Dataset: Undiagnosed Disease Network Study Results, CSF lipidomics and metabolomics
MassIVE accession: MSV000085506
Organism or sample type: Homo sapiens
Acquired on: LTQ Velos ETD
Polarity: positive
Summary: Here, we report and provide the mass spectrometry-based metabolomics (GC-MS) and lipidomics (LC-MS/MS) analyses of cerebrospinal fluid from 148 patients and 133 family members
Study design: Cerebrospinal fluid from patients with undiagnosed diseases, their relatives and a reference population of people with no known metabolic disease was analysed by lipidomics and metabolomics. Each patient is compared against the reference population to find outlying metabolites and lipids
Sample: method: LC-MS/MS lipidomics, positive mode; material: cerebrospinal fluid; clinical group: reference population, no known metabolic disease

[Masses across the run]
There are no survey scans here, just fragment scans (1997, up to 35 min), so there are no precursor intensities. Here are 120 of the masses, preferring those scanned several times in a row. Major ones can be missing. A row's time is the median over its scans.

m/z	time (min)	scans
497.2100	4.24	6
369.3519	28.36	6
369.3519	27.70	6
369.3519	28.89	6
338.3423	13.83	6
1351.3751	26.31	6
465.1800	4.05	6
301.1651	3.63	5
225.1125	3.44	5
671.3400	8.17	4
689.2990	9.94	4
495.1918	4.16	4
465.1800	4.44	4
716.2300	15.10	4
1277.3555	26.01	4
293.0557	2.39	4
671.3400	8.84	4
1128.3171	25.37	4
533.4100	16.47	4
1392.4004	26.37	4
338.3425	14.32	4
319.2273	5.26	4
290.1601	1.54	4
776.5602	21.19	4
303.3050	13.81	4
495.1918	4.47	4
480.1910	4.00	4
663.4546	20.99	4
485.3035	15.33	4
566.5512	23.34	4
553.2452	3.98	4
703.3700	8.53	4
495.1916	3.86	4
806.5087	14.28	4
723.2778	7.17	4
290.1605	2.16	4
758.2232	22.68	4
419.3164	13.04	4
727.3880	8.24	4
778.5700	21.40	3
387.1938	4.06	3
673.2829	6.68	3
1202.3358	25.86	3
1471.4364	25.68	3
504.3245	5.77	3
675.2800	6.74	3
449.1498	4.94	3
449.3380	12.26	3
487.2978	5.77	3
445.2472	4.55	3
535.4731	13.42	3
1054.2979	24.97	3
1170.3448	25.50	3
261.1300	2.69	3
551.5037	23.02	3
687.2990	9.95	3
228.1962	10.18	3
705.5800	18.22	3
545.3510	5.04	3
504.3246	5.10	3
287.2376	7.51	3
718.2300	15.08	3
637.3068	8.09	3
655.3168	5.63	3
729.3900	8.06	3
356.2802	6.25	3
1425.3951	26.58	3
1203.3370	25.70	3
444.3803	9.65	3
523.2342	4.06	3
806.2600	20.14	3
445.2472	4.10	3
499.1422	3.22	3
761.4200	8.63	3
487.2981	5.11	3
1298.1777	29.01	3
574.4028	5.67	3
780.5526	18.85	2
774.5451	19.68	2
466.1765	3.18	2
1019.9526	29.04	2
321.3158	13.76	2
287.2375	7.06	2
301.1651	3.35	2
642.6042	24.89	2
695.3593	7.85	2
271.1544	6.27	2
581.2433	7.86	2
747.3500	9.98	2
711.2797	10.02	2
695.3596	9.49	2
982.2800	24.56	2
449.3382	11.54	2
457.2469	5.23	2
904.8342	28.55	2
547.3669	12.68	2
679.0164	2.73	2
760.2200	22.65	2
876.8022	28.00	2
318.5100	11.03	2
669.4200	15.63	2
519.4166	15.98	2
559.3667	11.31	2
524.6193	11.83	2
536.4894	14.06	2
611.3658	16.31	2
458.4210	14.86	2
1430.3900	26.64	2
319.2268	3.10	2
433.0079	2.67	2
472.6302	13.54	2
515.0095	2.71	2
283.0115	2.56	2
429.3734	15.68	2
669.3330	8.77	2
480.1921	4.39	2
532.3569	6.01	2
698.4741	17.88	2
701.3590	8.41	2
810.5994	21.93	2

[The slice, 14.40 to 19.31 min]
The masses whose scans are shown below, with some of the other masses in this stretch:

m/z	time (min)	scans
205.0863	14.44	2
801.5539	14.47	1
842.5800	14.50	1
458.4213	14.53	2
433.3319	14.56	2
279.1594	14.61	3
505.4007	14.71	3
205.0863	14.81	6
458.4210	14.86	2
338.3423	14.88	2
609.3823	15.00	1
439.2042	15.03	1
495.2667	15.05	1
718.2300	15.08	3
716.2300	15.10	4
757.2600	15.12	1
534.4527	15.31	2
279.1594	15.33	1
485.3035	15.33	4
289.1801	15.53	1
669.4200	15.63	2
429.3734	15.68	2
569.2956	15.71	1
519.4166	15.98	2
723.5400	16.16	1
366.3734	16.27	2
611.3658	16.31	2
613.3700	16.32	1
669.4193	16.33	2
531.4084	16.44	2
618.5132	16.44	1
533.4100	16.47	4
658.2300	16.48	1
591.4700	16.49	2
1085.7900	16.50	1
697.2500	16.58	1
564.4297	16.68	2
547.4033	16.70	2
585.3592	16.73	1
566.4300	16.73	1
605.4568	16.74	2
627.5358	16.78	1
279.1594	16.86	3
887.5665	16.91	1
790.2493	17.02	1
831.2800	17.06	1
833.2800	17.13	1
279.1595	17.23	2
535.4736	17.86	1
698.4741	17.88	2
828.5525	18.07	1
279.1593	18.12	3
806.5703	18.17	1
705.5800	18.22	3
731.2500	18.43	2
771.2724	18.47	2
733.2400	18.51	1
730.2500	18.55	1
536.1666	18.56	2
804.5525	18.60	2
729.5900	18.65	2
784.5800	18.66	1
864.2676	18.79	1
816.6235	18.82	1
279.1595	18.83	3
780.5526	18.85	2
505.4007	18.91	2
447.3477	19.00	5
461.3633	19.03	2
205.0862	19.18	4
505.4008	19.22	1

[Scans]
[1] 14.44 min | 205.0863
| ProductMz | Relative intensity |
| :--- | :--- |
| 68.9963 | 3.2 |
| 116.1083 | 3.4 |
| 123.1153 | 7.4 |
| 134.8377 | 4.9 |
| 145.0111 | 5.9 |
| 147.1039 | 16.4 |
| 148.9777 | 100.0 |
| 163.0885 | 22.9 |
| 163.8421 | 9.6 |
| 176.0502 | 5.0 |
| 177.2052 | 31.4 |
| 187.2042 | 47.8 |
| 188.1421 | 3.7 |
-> Tentative composition C12H13O3+. This scan alone may not settle the call. Some main peaks are unassigned, so the spectrum may be mixed.

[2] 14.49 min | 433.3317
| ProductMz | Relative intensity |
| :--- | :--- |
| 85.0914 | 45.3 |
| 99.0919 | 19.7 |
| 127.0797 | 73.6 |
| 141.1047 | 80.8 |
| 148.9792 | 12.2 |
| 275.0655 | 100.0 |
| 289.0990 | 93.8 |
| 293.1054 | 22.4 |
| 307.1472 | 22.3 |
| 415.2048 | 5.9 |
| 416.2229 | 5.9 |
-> Tentative composition C27H45O4+. This scan alone may not settle the call. Some main peaks are unassigned, so the spectrum may be mixed.

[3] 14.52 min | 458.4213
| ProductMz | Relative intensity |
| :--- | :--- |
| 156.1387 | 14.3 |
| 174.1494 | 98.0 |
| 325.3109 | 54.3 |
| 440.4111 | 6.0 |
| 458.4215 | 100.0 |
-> Likely formula C27H55NO4 ([M+H]+, ion C27H56NO4+). Estimated probability 0.94. Likely class: Fatty Acyls.
Assigned peaks: 156.1387 C9H18NO+; 174.1494 C9H20NO2+; 325.3109 C21H41O2+; 440.4111 C27H54NO3+; 458.4215 C27H56NO4+ (precursor)
Possible structures for C27H55NO4 [M+H]+ (probability): CCCCCCCCCCCCCCCCCC(=O)OC(C)CN(CC(C)O)CC(C)O (in silico): 10%; something else: 90%

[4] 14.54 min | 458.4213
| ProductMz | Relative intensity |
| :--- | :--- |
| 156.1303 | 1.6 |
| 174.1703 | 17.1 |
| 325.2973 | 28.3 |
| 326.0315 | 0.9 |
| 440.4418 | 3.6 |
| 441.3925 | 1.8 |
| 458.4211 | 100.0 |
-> Tentative composition C27H56NO4+. This scan alone may not settle the call. Estimated probability 0.69.

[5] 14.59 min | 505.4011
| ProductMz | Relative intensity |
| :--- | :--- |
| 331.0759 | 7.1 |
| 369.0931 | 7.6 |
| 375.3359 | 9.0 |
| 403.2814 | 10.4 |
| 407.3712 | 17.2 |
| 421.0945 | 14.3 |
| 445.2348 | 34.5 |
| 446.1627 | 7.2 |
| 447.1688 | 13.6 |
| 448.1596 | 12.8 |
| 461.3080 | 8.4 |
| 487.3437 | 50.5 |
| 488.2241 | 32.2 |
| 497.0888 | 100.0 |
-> Tentative composition C30H53N2O4+. This scan alone may not settle the call. Some main peaks are unassigned, so the spectrum may be mixed.

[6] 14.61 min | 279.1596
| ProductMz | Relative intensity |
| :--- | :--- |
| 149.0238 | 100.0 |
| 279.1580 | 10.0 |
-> [M+H]+ of C16H22O4; a weak lead is Dibutyl phthalate, CCCCOC(=O)c1ccccc1C(=O)OCCCC or something close to it. Estimated probability 0.52. Likely class: Benzene and substituted derivatives.
Assigned peaks: 149.0238 C8H5O3+; 279.1580 C16H23O4+ (precursor)

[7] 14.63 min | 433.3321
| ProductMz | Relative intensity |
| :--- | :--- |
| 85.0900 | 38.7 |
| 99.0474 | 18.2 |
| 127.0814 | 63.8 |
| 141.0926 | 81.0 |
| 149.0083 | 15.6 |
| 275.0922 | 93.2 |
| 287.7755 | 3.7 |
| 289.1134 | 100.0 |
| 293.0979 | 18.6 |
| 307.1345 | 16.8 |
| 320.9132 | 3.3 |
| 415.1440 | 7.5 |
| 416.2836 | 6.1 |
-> Tentative composition C27H45O4+. This scan alone may not settle the call. Some main peaks are unassigned, so the spectrum may be mixed.

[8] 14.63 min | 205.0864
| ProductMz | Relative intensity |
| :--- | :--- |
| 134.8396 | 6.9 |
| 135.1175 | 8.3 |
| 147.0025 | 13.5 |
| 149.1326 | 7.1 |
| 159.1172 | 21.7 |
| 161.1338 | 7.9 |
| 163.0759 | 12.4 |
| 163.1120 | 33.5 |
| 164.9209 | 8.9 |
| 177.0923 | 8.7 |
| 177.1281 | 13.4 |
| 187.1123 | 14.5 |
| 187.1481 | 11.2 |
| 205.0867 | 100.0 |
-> Ion formula C12H13O3+; adduct and structure open. This scan alone may not settle the call.

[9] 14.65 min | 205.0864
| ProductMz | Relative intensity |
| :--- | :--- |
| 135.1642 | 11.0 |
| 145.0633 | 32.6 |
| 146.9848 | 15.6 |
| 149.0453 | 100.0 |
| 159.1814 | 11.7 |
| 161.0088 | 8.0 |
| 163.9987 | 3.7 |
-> Ion formula C12H13O3+; adduct and structure open. This scan alone may not settle the call. Some main peaks are unassigned, so the spectrum may be mixed.

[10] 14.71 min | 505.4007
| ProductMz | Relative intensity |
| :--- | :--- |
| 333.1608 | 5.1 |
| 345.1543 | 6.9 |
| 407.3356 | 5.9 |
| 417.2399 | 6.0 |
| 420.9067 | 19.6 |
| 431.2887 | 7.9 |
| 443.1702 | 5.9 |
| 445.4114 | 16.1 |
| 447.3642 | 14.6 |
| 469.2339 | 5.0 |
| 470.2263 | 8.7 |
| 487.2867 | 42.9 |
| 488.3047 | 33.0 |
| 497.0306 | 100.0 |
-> Tentative composition C30H53N2O4+. This scan alone may not settle the call. Some main peaks are unassigned, so the spectrum may be mixed.

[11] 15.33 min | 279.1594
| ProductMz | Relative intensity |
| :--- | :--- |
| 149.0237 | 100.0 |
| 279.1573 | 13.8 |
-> Likely formula C16H22O4 ([M+H]+, ion C16H23O4+). Estimated probability 0.93. Likely class: Benzene and substituted derivatives.
Assigned peaks: 149.0237 C8H5O3+; 279.1573 C16H23O4+ (precursor)
Possible structures for C16H22O4 [M+H]+ (probability): Dibutyl phthalate, CCCCOC(=O)c1ccccc1C(=O)OCCCC: 35%; Diisobutyl phthalate, CC(C)COC(=O)c1ccccc1C(=O)OCC(C)C: 7%; Octyl hydrogen phthalate, CCCCCCCCOC(=O)c1ccccc1C(=O)O: 7%; something else: 51%

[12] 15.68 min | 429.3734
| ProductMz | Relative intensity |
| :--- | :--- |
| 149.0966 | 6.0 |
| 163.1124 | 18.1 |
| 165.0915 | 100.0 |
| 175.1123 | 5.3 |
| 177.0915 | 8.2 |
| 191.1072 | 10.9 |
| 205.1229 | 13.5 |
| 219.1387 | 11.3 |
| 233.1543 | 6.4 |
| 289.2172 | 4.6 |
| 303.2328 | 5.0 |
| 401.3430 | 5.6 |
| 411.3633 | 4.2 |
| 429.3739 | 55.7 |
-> Ion formula C29H49O2+; adduct and structure open. Estimated probability 0.98. Likely class: Prenol lipids.
Assigned peaks: 149.0966 C10H13O+; 163.1124 C11H15O+; 165.0915 C10H13O2+; 175.1123 C12H15O+; 177.0915 C11H13O2+; 191.1072 C12H15O2+; 205.1229 C13H17O2+; 219.1387 C14H19O2+; 233.1543 C15H21O2+; 289.2172 C19H29O2+; 303.2328 C20H31O2+; 401.3430 C27H45O2+; 411.3633 C29H47O+; 429.3739 C29H49O2+ (precursor)

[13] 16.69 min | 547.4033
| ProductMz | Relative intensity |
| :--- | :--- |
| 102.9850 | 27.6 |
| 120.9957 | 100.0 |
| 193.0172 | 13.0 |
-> Tentative composition C30H59O6S+. Estimated probability 0.88.
Assigned peaks: 102.9850 C3H3O2S+; 120.9957 C3H5O3S+; 193.0172 C6H9O5S+

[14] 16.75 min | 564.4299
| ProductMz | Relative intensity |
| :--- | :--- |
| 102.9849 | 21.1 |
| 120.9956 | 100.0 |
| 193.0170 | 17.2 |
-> Ion formula C30H62NO6S+; adduct and structure open. Estimated probability 0.92.
Assigned peaks: 102.9849 C3H3O2S+; 120.9956 C3H5O3S+; 193.0170 C6H9O5S+

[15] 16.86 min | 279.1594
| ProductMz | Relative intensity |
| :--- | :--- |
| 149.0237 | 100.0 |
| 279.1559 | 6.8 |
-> Likely formula C16H22O4 ([M+H]+, ion C16H23O4+). Estimated probability 0.96. Likely class: Benzene and substituted derivatives.
Assigned peaks: 149.0237 C8H5O3+
Possible structures for C16H22O4 [M+H]+ (probability): Dibutyl phthalate, CCCCOC(=O)c1ccccc1C(=O)OCCCC: 35%; Diisobutyl phthalate, CC(C)COC(=O)c1ccccc1C(=O)OCC(C)C: 7%; Octyl hydrogen phthalate, CCCCCCCCOC(=O)c1ccccc1C(=O)O: 6%; something else: 52%

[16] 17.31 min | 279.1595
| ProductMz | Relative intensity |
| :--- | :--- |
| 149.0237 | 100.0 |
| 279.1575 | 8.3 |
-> Likely formula C16H22O4 ([M+H]+, ion C16H23O4+). Estimated probability 0.94. Likely class: Benzene and substituted derivatives.
Assigned peaks: 149.0237 C8H5O3+; 279.1575 C16H23O4+ (precursor)
Possible structures for C16H22O4 [M+H]+ (probability): Dibutyl phthalate, CCCCOC(=O)c1ccccc1C(=O)OCCCC: 22%; Diisobutyl phthalate, CC(C)COC(=O)c1ccccc1C(=O)OCC(C)C: 7%; Octyl hydrogen phthalate, CCCCCCCCOC(=O)c1ccccc1C(=O)O: 5%; something else: 66%

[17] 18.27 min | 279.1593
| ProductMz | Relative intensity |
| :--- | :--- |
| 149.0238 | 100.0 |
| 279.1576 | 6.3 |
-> Likely formula C16H22O4 ([M+H]+, ion C16H23O4+). Estimated probability 0.96. Likely class: Benzene and substituted derivatives.
Assigned peaks: 149.0238 C8H5O3+; 279.1576 C16H23O4+ (precursor)

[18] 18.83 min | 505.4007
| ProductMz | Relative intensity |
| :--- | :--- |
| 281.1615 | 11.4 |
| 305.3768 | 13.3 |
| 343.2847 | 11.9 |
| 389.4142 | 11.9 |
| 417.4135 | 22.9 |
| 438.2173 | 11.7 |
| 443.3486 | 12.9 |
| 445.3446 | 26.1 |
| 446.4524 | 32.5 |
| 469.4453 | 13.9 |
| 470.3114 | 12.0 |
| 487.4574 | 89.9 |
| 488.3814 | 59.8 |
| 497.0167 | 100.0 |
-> Tentative composition C30H53N2O4+. This scan alone may not settle the call.

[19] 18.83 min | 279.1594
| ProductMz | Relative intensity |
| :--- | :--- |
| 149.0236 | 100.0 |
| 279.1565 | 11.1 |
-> [M+H]+ of C16H22O4; a weak lead is Dibutyl phthalate, CCCCOC(=O)c1ccccc1C(=O)OCCCC or something close to it. Estimated probability 0.52. Likely class: Benzene and substituted derivatives.
Assigned peaks: 149.0236 C8H5O3+; 279.1565 C16H23O4+ (precursor)

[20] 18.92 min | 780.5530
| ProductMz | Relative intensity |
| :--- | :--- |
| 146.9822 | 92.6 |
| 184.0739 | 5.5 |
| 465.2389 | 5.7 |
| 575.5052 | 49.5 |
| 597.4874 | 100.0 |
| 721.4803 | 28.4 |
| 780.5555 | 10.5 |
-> Likely formula C42H80NO8P ([M+Na]+, ion C42H80NNaO8P+). Estimated probability 0.83. Likely class: Glycerophospholipids.
Assigned peaks: 146.9822 C2H5NaO4P+; 465.2389 C23H39NaO6P+; 575.5052 C37H67O4+; 721.4803 C39H71NaO8P+; 780.5555 C42H80NNaO8P+ (precursor)

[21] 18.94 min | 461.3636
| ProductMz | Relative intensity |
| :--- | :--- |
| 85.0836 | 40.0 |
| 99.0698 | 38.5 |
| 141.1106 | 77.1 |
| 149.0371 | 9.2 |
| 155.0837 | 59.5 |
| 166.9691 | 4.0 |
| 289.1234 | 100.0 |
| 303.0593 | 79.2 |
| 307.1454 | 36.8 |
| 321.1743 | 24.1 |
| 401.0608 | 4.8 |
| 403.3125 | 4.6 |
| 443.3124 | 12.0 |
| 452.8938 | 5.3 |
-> Tentative composition C29H49O4+. This scan alone may not settle the call. Some main peaks are unassigned, so the spectrum may be mixed.

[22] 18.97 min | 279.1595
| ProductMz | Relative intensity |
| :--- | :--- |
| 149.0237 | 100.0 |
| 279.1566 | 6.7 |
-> Likely formula C16H22O4 ([M+H]+, ion C16H23O4+). Estimated probability 0.78. Likely class: Benzene and substituted derivatives.
Assigned peaks: 149.0237 C8H5O3+; 279.1566 C16H23O4+ (precursor)
Possible structures for C16H22O4 [M+H]+ (probability): Dibutyl phthalate, CCCCOC(=O)c1ccccc1C(=O)OCCCC: 30%; Octyl hydrogen phthalate, CCCCCCCCOC(=O)c1ccccc1C(=O)O: 7%; Diisobutyl phthalate, CC(C)COC(=O)c1ccccc1C(=O)OCC(C)C: 7%; something else: 56%

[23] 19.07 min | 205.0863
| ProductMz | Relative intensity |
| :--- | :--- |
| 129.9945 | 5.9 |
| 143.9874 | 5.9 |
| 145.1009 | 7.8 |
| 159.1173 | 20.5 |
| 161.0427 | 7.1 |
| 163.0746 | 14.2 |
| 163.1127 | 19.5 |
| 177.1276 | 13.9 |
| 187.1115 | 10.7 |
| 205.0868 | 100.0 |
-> Tentative composition C12H13O3+. This scan alone may not settle the call.

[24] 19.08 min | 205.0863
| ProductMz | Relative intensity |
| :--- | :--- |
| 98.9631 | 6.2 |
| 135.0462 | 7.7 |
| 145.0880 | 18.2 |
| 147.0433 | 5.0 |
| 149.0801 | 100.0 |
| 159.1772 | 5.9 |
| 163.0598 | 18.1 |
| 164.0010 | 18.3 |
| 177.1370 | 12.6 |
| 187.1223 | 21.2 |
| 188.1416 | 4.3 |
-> Tentative composition C12H13O3+. This scan alone may not settle the call. Some main peaks are unassigned, so the spectrum may be mixed.

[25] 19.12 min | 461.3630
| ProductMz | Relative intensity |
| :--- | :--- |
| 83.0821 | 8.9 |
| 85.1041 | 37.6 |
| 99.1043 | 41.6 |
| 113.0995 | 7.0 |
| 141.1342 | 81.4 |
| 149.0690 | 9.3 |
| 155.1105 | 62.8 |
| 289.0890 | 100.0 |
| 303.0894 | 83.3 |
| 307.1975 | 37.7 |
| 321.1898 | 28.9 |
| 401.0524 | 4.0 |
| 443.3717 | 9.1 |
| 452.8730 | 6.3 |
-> Tentative composition C29H49O4+. This scan alone may not settle the call. Some main peaks are unassigned, so the spectrum may be mixed.

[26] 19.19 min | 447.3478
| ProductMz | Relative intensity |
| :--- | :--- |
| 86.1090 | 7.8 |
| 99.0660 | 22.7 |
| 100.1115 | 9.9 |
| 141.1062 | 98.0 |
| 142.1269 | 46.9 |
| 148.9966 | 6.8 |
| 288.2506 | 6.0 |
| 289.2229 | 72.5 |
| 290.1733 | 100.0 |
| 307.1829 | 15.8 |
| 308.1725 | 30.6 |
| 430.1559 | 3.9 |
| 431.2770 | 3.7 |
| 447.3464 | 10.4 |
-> Tentative composition C28H47O4+. This scan alone may not settle the call. Some main peaks are unassigned, so the spectrum may be mixed.

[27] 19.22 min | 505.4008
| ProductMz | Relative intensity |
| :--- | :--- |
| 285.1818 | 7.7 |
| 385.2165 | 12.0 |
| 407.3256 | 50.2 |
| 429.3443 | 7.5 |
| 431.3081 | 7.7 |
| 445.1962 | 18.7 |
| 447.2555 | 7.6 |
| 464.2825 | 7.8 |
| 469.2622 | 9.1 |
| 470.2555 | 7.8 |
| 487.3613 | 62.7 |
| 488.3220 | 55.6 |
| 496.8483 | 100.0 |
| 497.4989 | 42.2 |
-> Tentative composition C30H53N2O4+. This scan alone may not settle the call.

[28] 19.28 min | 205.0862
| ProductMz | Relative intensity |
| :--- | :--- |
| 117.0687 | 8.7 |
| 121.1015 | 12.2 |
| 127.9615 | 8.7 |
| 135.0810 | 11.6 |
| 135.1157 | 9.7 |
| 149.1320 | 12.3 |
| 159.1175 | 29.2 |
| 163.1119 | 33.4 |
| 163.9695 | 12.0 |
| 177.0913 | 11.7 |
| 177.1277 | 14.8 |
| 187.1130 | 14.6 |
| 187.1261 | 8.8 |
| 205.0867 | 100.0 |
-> Tentative composition C12H13O3+. This scan alone may not settle the call.

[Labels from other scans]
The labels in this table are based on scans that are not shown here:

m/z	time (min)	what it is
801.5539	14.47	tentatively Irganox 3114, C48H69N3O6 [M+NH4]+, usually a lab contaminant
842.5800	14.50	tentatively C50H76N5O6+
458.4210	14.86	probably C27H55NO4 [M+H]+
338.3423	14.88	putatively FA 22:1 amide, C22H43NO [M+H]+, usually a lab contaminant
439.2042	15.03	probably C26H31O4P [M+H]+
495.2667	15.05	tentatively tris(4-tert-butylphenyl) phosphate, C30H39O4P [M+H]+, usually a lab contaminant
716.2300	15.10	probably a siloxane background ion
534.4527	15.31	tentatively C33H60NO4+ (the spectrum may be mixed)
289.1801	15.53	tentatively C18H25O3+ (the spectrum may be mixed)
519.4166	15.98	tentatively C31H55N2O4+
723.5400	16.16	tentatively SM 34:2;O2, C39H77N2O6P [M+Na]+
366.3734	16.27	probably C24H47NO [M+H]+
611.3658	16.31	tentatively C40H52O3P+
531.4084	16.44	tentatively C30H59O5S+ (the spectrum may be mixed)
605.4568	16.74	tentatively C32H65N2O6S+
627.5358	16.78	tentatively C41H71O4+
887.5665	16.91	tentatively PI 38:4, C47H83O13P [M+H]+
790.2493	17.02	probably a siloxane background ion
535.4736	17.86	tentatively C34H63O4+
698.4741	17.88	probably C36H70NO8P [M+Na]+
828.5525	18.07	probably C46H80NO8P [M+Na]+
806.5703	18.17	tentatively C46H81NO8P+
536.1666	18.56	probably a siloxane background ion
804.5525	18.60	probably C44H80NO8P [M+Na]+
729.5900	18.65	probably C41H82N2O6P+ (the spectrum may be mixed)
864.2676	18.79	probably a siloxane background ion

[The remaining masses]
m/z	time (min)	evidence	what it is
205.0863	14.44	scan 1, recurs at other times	tentatively C12H13O3+ (the spectrum may be mixed) (perhaps background, or a peak's tail)
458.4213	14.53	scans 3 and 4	probably C27H55NO4 [M+H]+
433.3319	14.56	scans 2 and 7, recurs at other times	tentatively C27H45O4+ (the spectrum may be mixed) (perhaps background, or a peak's tail)
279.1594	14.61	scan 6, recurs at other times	tentatively Dibutyl phthalate or an isomer, C16H22O4 [M+H]+, usually a lab contaminant (perhaps background, or a peak's tail)
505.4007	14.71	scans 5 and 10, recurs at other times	tentatively C30H53N2O4+ (the spectrum may be mixed) (perhaps background, or a peak's tail)
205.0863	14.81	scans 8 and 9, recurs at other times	probably C12H13O3+ (perhaps background, or a peak's tail)
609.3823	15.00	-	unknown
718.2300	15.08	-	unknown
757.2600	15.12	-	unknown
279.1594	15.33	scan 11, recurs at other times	probably C16H22O4 [M+H]+ (perhaps background, or a peak's tail)
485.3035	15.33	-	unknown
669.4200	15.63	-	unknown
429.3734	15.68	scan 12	C29H49O2+
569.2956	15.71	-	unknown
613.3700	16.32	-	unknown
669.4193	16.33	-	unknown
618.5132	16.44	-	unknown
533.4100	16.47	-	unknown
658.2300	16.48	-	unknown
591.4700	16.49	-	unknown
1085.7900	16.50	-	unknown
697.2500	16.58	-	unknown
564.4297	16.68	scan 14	C30H62NO6S+
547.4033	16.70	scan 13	tentatively C30H59O6S+
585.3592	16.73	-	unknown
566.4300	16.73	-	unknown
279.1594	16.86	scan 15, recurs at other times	probably C16H22O4 [M+H]+ (perhaps background, or a peak's tail)
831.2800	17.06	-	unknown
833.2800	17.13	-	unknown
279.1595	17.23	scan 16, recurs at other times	probably C16H22O4 [M+H]+ (perhaps background, or a peak's tail)
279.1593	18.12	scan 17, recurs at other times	probably C16H22O4 [M+H]+ (perhaps background, or a peak's tail)
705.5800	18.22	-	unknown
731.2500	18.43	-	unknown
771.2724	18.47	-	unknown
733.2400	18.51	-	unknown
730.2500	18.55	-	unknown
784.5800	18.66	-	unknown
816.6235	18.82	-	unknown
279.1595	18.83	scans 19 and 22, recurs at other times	tentatively Dibutyl phthalate or an isomer, C16H22O4 [M+H]+, usually a lab contaminant (perhaps background, or a peak's tail)
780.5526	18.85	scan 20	probably C42H80NO8P [M+Na]+
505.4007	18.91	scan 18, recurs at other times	tentatively C30H53N2O4+ (perhaps background, or a peak's tail)
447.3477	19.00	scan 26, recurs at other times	tentatively C28H47O4+ (the spectrum may be mixed) (perhaps background, or a peak's tail)
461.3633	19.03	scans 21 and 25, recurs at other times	tentatively C29H49O4+ (the spectrum may be mixed) (perhaps background, or a peak's tail)
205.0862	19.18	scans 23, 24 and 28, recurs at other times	tentatively C12H13O3+ (perhaps background, or a peak's tail)
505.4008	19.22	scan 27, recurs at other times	tentatively C30H53N2O4+ (perhaps background, or a peak's tail)